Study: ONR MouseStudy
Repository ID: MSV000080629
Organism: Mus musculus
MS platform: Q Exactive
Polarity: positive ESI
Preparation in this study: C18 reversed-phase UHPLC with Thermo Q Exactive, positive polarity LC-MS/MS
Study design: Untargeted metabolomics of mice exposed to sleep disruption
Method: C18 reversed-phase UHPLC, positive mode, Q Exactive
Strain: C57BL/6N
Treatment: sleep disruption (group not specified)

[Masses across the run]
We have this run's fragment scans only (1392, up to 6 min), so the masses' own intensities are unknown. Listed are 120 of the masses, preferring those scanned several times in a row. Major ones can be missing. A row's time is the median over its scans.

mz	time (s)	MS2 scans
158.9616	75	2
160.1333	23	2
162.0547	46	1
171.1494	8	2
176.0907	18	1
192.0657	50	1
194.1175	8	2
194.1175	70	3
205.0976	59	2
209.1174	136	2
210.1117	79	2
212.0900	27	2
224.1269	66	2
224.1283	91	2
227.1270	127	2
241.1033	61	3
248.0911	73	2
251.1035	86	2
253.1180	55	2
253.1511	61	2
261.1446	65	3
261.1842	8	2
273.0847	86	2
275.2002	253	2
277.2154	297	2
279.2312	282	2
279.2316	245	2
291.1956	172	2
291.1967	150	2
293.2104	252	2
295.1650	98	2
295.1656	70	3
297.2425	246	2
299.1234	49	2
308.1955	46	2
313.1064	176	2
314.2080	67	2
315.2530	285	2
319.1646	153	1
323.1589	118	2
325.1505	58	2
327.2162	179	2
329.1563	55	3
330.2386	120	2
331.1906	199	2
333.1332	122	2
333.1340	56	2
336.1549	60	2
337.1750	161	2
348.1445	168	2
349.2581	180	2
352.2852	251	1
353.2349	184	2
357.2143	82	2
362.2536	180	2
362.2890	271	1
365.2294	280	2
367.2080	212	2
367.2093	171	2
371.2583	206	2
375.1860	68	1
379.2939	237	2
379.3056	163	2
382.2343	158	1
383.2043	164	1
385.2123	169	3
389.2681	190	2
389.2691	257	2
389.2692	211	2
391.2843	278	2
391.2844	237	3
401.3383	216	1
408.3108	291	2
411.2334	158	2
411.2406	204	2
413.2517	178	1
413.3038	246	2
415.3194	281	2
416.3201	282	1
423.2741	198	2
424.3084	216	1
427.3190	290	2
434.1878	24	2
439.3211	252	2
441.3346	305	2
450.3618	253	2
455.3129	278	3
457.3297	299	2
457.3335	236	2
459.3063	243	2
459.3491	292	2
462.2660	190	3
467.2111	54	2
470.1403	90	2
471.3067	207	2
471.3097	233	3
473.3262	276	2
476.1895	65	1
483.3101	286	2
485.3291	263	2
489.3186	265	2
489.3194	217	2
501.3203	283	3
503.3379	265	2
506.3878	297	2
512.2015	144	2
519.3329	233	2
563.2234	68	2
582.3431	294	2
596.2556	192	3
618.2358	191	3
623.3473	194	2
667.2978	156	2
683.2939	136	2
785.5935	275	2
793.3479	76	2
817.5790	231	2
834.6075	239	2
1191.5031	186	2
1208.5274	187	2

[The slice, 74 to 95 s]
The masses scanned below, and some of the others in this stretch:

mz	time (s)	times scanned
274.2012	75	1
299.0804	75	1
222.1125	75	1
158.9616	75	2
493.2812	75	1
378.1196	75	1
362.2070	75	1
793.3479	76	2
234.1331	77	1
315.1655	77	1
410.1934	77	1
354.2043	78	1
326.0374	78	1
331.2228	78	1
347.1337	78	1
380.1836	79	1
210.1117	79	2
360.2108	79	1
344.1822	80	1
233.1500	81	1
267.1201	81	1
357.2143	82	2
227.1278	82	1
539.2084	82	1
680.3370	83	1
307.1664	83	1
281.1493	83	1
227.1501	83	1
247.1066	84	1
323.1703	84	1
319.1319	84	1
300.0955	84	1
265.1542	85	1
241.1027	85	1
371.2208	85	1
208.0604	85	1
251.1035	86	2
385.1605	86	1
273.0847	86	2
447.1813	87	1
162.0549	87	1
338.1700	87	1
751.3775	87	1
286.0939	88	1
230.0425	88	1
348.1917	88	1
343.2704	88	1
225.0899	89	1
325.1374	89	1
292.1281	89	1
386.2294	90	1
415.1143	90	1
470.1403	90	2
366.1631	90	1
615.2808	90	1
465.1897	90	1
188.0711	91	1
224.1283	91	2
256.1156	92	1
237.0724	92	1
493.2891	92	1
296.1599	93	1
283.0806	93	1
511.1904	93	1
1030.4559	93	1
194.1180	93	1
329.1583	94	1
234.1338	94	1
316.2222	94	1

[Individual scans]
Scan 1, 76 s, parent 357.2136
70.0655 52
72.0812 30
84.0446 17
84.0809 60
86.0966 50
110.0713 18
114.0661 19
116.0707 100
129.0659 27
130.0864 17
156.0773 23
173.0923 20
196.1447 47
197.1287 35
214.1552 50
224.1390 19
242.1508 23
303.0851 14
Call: Ion C16H29N4O5+, likely [M+H]+ of C16H28N4O5; structure open. Estimated probability 0.96. Likely class: Carboxylic acids and derivatives.
Fragment ions: 70.0655 C4H8N+ | 72.0812 C4H10N+ | 84.0446 C4H6NO+ | 84.0809 C5H10N+ | 86.0966 C5H12N+ | 110.0713 C5H8N3+ | 114.0661 C4H8N3O+ | 116.0707 C5H10NO2+ | 129.0659 C5H9N2O2+ | 130.0864 C6H12NO2+ | 156.0773 C6H10N3O2+ | 173.0923 C7H13N2O3+ | 196.1447 C10H18N3O+ | 197.1287 C10H17N2O2+ | 214.1552 C10H20N3O2+ | 224.1390 C11H18N3O2+ | 242.1508 C11H20N3O3+
Possible structures for C16H28N4O5 [M+H]+ (probability): Gln-Ile-Pro, CCC(C)C(NC(=O)C(N)CCC(N)=O)C(=O)N1CCCC1C(=O)O: 14% | Gln-Leu-Pro, CC(C)CC(NC(=O)C(N)CCC(N)=O)C(=O)N1CCCC1C(=O)O: 8% | none of these: 78%

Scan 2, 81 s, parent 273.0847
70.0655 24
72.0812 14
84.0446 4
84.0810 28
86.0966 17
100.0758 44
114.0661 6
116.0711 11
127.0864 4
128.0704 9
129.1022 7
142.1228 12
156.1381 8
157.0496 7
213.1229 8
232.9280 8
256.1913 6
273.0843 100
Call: The ion is C12H14N2NaO4+. Another ion of the same compound would help confirm this. Estimated probability 0.94.
Fragment ions: 70.0655 C4H8N+ | 72.0812 C4H10N+ | 84.0446 C4H6NO+ | 84.0810 C5H10N+ | 100.0758 C5H10NO+ | 116.0711 C5H10NO2+ | 127.0864 C6H11N2O+ | 128.0704 C6H10NO2+ | 157.0496 C7H9O4+ | 273.0843 C12H14N2NaO4+ (precursor)

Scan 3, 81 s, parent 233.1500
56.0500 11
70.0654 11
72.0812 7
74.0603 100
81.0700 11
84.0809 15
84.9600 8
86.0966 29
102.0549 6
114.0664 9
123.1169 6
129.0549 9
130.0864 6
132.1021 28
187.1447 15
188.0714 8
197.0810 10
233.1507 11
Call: Ion C10H21N2O4+, likely [M+H]+ of C10H20N2O4; structure open. Estimated probability 0.95. Likely class: Carboxylic acids and derivatives.
Fragment ions: 56.0500 C3H6N+ | 70.0654 C4H8N+ | 72.0812 C4H10N+ | 74.0603 C3H8NO+ | 81.0700 C6H9+ | 84.0809 C5H10N+ | 86.0966 C5H12N+ | 102.0549 C4H8NO2+ | 123.1169 C9H15+ | 129.0549 C6H9O3+ | 130.0864 C6H12NO2+ | 132.1021 C6H14NO2+ | 187.1447 C9H19N2O2+ | 233.1507 C10H21N2O4+ (precursor)

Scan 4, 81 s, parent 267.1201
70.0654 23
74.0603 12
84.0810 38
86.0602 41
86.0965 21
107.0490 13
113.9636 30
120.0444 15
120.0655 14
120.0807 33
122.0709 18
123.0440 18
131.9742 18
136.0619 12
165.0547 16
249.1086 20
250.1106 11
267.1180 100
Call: Neutral losses: H2O to 249.1086. Small ions: 120.0807 C8H10N+, 120.0655 C4H10NO3+, 86.0965 C5H12N+, 86.0602 C4H8NO+, 84.0810 C5H10N+, 74.0603 C3H8NO+, 70.0654 C4H8N+.

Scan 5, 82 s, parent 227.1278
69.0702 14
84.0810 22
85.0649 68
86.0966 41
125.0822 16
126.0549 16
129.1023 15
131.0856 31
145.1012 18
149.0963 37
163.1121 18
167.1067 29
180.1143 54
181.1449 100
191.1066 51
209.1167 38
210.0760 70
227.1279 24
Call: Neutral losses: H2O to 209.1167, 2 H2O to 191.1066, C2H4O2 to 167.1067, CH2O2 + H2O to 163.1121. Small ions: 86.0966 C5H12N+, 84.0810 C5H10N+, 69.0702 C5H9+.

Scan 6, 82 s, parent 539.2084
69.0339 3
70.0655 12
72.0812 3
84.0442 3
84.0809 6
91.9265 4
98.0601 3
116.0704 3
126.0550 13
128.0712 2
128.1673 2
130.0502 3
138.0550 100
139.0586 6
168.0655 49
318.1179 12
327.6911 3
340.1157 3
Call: Ion C21H35N2O14+, likely [M+H]+ of C21H34N2O14; structure open. Estimated probability 0.78. Likely class: Organooxygen compounds.
Fragment ions: 70.0655 C4H8N+ | 84.0809 C5H10N+ | 126.0550 C6H8NO2+ | 138.0550 C7H8NO2+ | 168.0655 C8H10NO3+ | 318.1179 C13H20NO8+

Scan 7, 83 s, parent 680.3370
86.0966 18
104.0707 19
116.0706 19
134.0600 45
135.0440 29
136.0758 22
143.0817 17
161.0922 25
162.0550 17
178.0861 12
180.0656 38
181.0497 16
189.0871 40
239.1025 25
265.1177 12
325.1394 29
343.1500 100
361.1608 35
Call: Small ions: 116.0706 C5H10NO2+, 104.0707 C4H10NO2+, 86.0966 C5H12N+.

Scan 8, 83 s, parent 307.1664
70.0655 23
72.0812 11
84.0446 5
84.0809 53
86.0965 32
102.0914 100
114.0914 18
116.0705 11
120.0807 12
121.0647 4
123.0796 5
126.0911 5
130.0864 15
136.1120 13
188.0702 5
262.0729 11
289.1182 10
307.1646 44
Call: Tentative composition C16H23N2O4+. This spectrum alone may not be enough to confirm it. Estimated probability 0.72.
Fragment ions: 70.0655 C4H8N+ | 72.0812 C4H10N+ | 84.0446 C4H6NO+ | 84.0809 C5H10N+ | 86.0965 C5H12N+ | 102.0914 C5H12NO+ | 114.0914 C6H12NO+ | 116.0705 C5H10NO2+ | 120.0807 C8H10N+ | 121.0647 C8H9O+ | 123.0796 C8H11O+ | 126.0911 C7H12NO+ | 130.0864 C6H12NO2+ | 136.1120 C9H14N+ | 188.0702 C11H10NO2+ | 307.1646 C16H23N2O4+ (precursor)

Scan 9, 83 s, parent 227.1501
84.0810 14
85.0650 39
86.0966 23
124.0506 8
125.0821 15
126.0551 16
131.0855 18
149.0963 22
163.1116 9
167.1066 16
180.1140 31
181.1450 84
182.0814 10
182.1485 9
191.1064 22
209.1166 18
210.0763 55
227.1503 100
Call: Tentative composition C10H19N4O2+. Estimated probability 0.54.
Fragment ions: 84.0810 C5H10N+ | 85.0650 C5H9O+ | 86.0966 C5H12N+ | 124.0506 C5H6N3O+ | 125.0821 C5H9N4+ | 126.0551 C6H8NO2+ | 163.1116 C9H13N3+• | 180.1140 C9H14N3O+ | 181.1450 C9H17N4+ | 191.1064 C10H13N3O+• | 209.1166 C10H15N3O2+• | 227.1503 C10H19N4O2+ (precursor)

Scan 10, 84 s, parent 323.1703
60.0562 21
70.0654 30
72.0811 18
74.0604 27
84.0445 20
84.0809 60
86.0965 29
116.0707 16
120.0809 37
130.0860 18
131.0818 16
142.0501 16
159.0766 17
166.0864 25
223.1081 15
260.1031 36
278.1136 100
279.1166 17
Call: Tentative composition C15H23N4O4+. This spectrum alone may not be enough to confirm it. Estimated probability 0.54.
Fragment ions: 70.0654 C4H8N+ | 72.0811 C4H10N+ | 74.0604 C3H8NO+ | 84.0445 C4H6NO+ | 84.0809 C5H10N+ | 86.0965 C5H12N+ | 116.0707 C5H10NO2+ | 120.0809 C8H10N+ | 130.0860 C6H12NO2+ | 131.0818 C5H11N2O2+ | 142.0501 C6H8NO3+ | 159.0766 C6H11N2O3+ | 166.0864 C9H12NO2+ | 223.1081 C11H15N2O3+ | 260.1031 C13H14N3O3+ | 278.1136 C13H16N3O4+

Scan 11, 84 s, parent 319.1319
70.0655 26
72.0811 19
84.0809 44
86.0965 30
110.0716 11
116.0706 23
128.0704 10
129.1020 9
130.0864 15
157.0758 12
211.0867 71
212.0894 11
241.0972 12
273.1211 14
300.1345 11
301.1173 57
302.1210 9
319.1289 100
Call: Small ions: 157.0758 C10H9N2+, 116.0706 C5H10NO2+, 86.0965 C5H12N+, 84.0809 C5H10N+, 72.0811 C4H10N+, 70.0655 C4H8N+.

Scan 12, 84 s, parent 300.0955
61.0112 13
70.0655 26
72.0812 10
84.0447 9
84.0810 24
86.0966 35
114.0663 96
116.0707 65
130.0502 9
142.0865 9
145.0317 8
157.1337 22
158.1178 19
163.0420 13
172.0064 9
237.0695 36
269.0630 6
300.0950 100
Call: Small ions: 130.0502 C5H8NO3+, 116.0707 C5H10NO2+, 86.0966 C5H12N+, 84.0810 C5H10N+, 84.0447 C4H6NO+, 72.0812 C4H10N+, 70.0655 C4H8N+.

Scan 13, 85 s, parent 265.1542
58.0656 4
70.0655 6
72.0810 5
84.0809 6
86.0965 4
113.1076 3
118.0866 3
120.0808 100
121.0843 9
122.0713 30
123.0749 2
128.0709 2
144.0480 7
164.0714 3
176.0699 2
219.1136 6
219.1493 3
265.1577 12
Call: [M+H]+ of C14H20N2O3; probably Phenylalanylvaline, CC(C)C(NC(=O)C(N)Cc1ccccc1)C(=O)O or a near isomer. Estimated probability 0.88.
Fragment ions: 70.0655 C4H8N+ | 72.0810 C4H10N+ | 84.0809 C5H10N+ | 86.0965 C5H12N+ | 120.0808 C8H10N+ | 219.1136 C12H15N2O2+ | 265.1577 C14H21N2O3+ (precursor)

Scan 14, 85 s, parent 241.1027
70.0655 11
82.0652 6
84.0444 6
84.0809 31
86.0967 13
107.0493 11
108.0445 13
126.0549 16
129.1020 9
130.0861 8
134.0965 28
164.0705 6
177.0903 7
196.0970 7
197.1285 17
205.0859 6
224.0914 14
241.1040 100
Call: Small ions: 86.0967 C5H12N+, 70.0655 C4H8N+.

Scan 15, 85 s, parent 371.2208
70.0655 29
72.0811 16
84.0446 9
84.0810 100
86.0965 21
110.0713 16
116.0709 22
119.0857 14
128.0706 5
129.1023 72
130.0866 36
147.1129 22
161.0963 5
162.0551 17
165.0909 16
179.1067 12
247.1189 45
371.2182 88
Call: Small ions: 119.0857 C9H11+, 116.0709 C5H10NO2+, 86.0965 C5H12N+, 84.0810 C5H10N+, 84.0446 C4H6NO+, 72.0811 C4H10N+, 70.0655 C4H8N+.

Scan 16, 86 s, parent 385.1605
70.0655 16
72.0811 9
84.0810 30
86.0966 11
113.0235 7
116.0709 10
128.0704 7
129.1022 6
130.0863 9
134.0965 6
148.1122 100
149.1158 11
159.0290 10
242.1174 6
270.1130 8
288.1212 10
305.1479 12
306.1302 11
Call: Small ions: 148.1122 C10H14N+, 134.0965 C9H12N+, 116.0709 C5H10NO2+, 113.0235 C5H5O3+, 86.0966 C5H12N+, 84.0810 C5H10N+, 72.0811 C4H10N+, 70.0655 C4H8N+. Tentative formulas, best first: C17H25N2O8+, score 0.25.

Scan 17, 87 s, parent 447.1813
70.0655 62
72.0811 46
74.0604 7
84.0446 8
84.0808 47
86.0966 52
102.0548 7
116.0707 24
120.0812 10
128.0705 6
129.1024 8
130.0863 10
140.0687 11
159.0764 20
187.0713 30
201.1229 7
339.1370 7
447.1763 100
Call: Small ions: 120.0812 C8H10N+, 116.0707 C5H10NO2+, 102.0548 C4H8NO2+, 86.0966 C5H12N+, 84.0808 C5H10N+, 84.0446 C4H6NO+, 74.0604 C3H8NO+, 72.0811 C4H10N+, 70.0655 C4H8N+. Tentative formulas, best first: C15H31N2O13+, score 0.30.

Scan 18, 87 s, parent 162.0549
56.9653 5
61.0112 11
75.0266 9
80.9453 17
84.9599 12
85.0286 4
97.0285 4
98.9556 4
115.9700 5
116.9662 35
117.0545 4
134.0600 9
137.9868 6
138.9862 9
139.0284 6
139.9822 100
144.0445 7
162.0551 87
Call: The ion is C9H8NO2+. A better scan would help confirm this. Much of the strong signal is not assigned to this ion.

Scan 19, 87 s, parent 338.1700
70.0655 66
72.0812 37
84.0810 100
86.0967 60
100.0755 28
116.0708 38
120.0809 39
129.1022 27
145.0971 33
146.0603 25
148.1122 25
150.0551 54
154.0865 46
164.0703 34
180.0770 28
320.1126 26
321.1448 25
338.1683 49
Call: Ion C16H24N3O5+, likely [M+H]+ of C16H23N3O5; structure open. A better scan would help confirm this. Estimated probability 0.92.
Fragment ions: 70.0655 C4H8N+ | 72.0812 C4H10N+ | 84.0810 C5H10N+ | 86.0967 C5H12N+ | 100.0755 C5H10NO+ | 116.0708 C5H10NO2+ | 120.0809 C8H10N+ | 129.1022 C6H13N2O+ | 146.0603 C9H8NO+ | 148.1122 C10H14N+ | 150.0551 C8H8NO2+ | 154.0865 C8H12NO2+ | 164.0703 C9H10NO2+ | 180.0770 C8H10N3O2+ | 321.1448 C16H21N2O5+ | 338.1683 C16H24N3O5+ (precursor)
Possible structures for C16H23N3O5 [M+H]+ (probability): Thr-Ala-Phe, CC(NC(=O)C(N)C(C)O)C(=O)NC(Cc1ccccc1)C(=O)O: 16% | Ala-Thr-Phe, CC(N)C(=O)NC(C(=O)NC(Cc1ccccc1)C(=O)O)C(C)O: 10% | none of these: 74%

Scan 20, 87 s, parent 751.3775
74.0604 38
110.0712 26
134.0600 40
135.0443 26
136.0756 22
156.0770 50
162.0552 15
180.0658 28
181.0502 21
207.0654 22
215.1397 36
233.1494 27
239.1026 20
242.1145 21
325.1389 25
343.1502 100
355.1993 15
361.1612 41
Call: Small ions: 74.0604 C3H8NO+.

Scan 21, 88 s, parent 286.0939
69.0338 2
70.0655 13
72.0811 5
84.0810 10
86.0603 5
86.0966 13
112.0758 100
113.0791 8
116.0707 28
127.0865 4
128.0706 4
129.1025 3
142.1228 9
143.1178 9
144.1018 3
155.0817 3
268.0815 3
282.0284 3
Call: Small ions: 116.0707 C5H10NO2+, 86.0966 C5H12N+, 84.0810 C5H10N+, 72.0811 C4H10N+, 70.0655 C4H8N+. Tentative formulas, best first: C12H17ClN3O3+, score 0.09.

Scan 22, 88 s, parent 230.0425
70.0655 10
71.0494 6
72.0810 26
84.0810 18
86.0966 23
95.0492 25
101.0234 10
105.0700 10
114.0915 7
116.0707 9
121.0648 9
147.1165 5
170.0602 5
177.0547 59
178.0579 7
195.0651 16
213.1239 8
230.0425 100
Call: The ion is C10H9NNaO4+. Another ion of the same compound would help confirm this.

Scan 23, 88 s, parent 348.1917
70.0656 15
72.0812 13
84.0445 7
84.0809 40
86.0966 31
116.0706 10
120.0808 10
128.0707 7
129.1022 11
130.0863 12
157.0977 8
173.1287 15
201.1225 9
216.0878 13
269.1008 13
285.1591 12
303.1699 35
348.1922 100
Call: Tentative composition C18H26N3O4+. Another ion of the same compound would help confirm this. Estimated probability 0.83.
Fragment ions: 70.0656 C4H8N+ | 72.0812 C4H10N+ | 84.0445 C4H6NO+ | 84.0809 C5H10N+ | 86.0966 C5H12N+ | 116.0706 C5H10NO2+ | 120.0808 C8H10N+ | 128.0707 C6H10NO2+ | 129.1022 C6H13N2O+ | 130.0863 C6H12NO2+ | 157.0977 C7H13N2O2+ | 173.1287 C8H17N2O2+ | 201.1225 C9H17N2O3+ | 216.0878 C12H12N2O2+• | 285.1591 C17H21N2O2+ | 303.1699 C17H23N2O3+ | 348.1922 C18H26N3O4+ (precursor)

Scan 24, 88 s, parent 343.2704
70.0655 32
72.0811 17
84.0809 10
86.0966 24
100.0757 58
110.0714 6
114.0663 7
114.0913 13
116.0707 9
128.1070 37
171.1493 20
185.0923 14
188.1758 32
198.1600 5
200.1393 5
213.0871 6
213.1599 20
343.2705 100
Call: Ion C17H35N4O3+, likely [M+H]+ of C17H34N4O3; structure open. Estimated probability 0.78.
Fragment ions: 70.0655 C4H8N+ | 72.0811 C4H10N+ | 84.0809 C5H10N+ | 86.0966 C5H12N+ | 100.0757 C5H10NO+ | 110.0714 C5H8N3+ | 114.0663 C4H8N3O+ | 114.0913 C6H12NO+ | 116.0707 C5H10NO2+ | 128.1070 C7H14NO+ | 171.1493 C9H19N2O+ | 185.0923 C8H13N2O3+ | 188.1758 C9H22N3O+ | 198.1600 C10H20N3O+ | 200.1393 C9H18N3O2+ | 213.1599 C11H21N2O2+ | 343.2705 C17H35N4O3+ (precursor)

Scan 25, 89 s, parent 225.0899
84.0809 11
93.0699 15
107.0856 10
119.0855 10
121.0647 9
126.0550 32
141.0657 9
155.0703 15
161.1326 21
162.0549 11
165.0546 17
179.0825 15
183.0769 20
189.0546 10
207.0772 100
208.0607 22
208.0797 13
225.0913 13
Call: Small ions: 119.0855 C9H11+, 107.0856 C8H11+, 93.0699 C7H9+, 84.0809 C5H10N+.

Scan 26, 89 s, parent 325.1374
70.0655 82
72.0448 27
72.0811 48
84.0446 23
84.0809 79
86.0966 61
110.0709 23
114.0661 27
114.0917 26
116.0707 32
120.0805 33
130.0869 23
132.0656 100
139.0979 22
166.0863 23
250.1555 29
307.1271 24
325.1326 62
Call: Neutral losses: H2O to 307.1271. Small ions: 132.0656 C5H10NO3+, 130.0869 C6H12NO2+, 120.0805 C8H10N+, 116.0707 C5H10NO2+, 86.0966 C5H12N+, 84.0809 C5H10N+, 84.0446 C4H6NO+, 72.0811 C4H10N+, 72.0448 C3H6NO+, 70.0655 C4H8N+.

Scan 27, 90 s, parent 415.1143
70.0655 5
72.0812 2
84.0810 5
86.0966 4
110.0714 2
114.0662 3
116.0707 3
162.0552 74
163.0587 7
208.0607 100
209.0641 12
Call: The ion is C20H19N2O8+. Estimated probability 0.98.
Fragment ions: 70.0655 C4H8N+ | 84.0810 C5H10N+ | 162.0552 C9H8NO2+ | 208.0607 C10H10NO4+

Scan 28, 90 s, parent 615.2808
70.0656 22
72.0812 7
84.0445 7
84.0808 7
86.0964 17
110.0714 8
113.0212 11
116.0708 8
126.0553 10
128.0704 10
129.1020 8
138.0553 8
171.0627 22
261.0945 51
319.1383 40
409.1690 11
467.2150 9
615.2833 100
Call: Small ions: 116.0708 C5H10NO2+, 86.0964 C5H12N+, 84.0808 C5H10N+, 84.0445 C4H6NO+, 72.0812 C4H10N+, 70.0656 C4H8N+.

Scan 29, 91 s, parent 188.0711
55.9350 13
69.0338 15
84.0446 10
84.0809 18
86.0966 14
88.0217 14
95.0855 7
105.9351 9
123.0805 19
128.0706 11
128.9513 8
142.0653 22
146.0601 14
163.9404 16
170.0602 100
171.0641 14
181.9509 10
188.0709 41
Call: The ion is C11H10NO2+. Estimated probability 1.00.
Fragment ions: 69.0338 C4H5O+ | 84.0446 C4H6NO+ | 142.0653 C10H8N+ | 146.0601 C9H8NO+ | 170.0602 C11H8NO+ | 188.0709 C11H10NO2+ (precursor)

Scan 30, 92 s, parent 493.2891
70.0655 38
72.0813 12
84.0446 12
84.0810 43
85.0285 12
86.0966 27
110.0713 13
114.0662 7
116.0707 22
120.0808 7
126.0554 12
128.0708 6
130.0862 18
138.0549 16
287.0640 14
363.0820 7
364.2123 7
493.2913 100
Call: Small ions: 120.0808 C8H10N+, 116.0707 C5H10NO2+, 86.0966 C5H12N+, 85.0285 C4H5O2+, 84.0810 C5H10N+, 84.0446 C4H6NO+, 72.0813 C4H10N+, 70.0655 C4H8N+.

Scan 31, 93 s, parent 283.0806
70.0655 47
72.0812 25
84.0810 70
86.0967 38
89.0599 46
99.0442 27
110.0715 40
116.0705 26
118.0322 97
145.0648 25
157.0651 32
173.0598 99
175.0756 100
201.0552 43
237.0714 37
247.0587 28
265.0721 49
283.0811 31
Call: Neutral losses: 2 H2O to 247.0587. Small ions: 116.0705 C5H10NO2+, 89.0599 C4H9O2+, 72.0812 C4H10N+, 70.0655 C4H8N+.

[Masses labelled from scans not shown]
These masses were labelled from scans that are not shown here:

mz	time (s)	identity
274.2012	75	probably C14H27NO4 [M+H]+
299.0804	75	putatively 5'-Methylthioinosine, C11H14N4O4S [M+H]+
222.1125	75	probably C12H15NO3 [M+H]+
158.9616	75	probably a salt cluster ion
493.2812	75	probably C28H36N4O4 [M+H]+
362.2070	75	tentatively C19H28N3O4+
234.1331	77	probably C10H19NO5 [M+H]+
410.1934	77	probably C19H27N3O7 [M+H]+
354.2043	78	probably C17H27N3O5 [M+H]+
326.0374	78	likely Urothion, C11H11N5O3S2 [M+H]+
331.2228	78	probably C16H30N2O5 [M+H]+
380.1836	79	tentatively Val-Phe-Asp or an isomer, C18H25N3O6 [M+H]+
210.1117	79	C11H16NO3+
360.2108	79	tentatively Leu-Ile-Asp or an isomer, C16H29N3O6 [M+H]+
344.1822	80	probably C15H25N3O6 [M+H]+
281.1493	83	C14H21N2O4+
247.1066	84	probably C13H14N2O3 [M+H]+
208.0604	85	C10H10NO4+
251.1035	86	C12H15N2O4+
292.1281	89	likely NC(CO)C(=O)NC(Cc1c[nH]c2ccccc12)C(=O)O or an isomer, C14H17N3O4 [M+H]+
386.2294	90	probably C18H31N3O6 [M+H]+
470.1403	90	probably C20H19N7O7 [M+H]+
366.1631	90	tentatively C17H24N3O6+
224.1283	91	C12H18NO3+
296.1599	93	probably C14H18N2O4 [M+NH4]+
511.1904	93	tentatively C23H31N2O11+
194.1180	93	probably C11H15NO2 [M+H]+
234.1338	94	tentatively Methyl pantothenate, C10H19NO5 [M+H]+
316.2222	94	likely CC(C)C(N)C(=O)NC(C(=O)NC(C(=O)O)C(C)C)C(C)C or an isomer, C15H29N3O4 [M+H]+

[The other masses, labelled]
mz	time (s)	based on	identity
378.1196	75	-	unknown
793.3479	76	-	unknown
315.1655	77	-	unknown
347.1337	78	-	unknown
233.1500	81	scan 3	probably C10H20N2O4 [M+H]+
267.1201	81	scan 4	unknown
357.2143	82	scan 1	probably C16H28N4O5 [M+H]+
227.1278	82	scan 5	unknown
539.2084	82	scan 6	probably C21H34N2O14 [M+H]+
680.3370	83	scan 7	unknown
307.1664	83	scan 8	tentatively C16H23N2O4+
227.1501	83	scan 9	tentatively C10H19N4O2+
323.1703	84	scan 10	tentatively C15H23N4O4+
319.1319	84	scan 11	unknown
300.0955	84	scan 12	unknown
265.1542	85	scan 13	likely Phenylalanylvaline or an isomer, C14H20N2O3 [M+H]+
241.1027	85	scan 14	unknown
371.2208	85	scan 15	unknown
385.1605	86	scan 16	unknown
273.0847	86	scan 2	probably C12H14N2NaO4+
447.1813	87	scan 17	unknown
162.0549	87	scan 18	probably C9H8NO2+ (the spectrum may be mixed)
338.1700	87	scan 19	probably C16H23N3O5 [M+H]+
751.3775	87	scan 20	unknown
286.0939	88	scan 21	unknown
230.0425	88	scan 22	probably C10H9NNaO4+
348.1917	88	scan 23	tentatively C18H26N3O4+
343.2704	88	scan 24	probably C17H34N4O3 [M+H]+
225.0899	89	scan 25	unknown
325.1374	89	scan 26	unknown
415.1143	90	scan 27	C20H19N2O8+
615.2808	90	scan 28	unknown
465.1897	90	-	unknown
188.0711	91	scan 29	C11H10NO2+
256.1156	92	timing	probably [M+Na]+ of the molecule that gives 234.1338 (tentatively Methyl pantothenate)
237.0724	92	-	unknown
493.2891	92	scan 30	unknown
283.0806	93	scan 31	unknown
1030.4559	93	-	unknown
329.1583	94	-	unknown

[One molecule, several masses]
- At 94 s, 2 masses probably come from one molecule, tentatively Methyl pantothenate (C10H19NO5): 234.1338 [M+H]+ and 256.1156 [M+Na]+.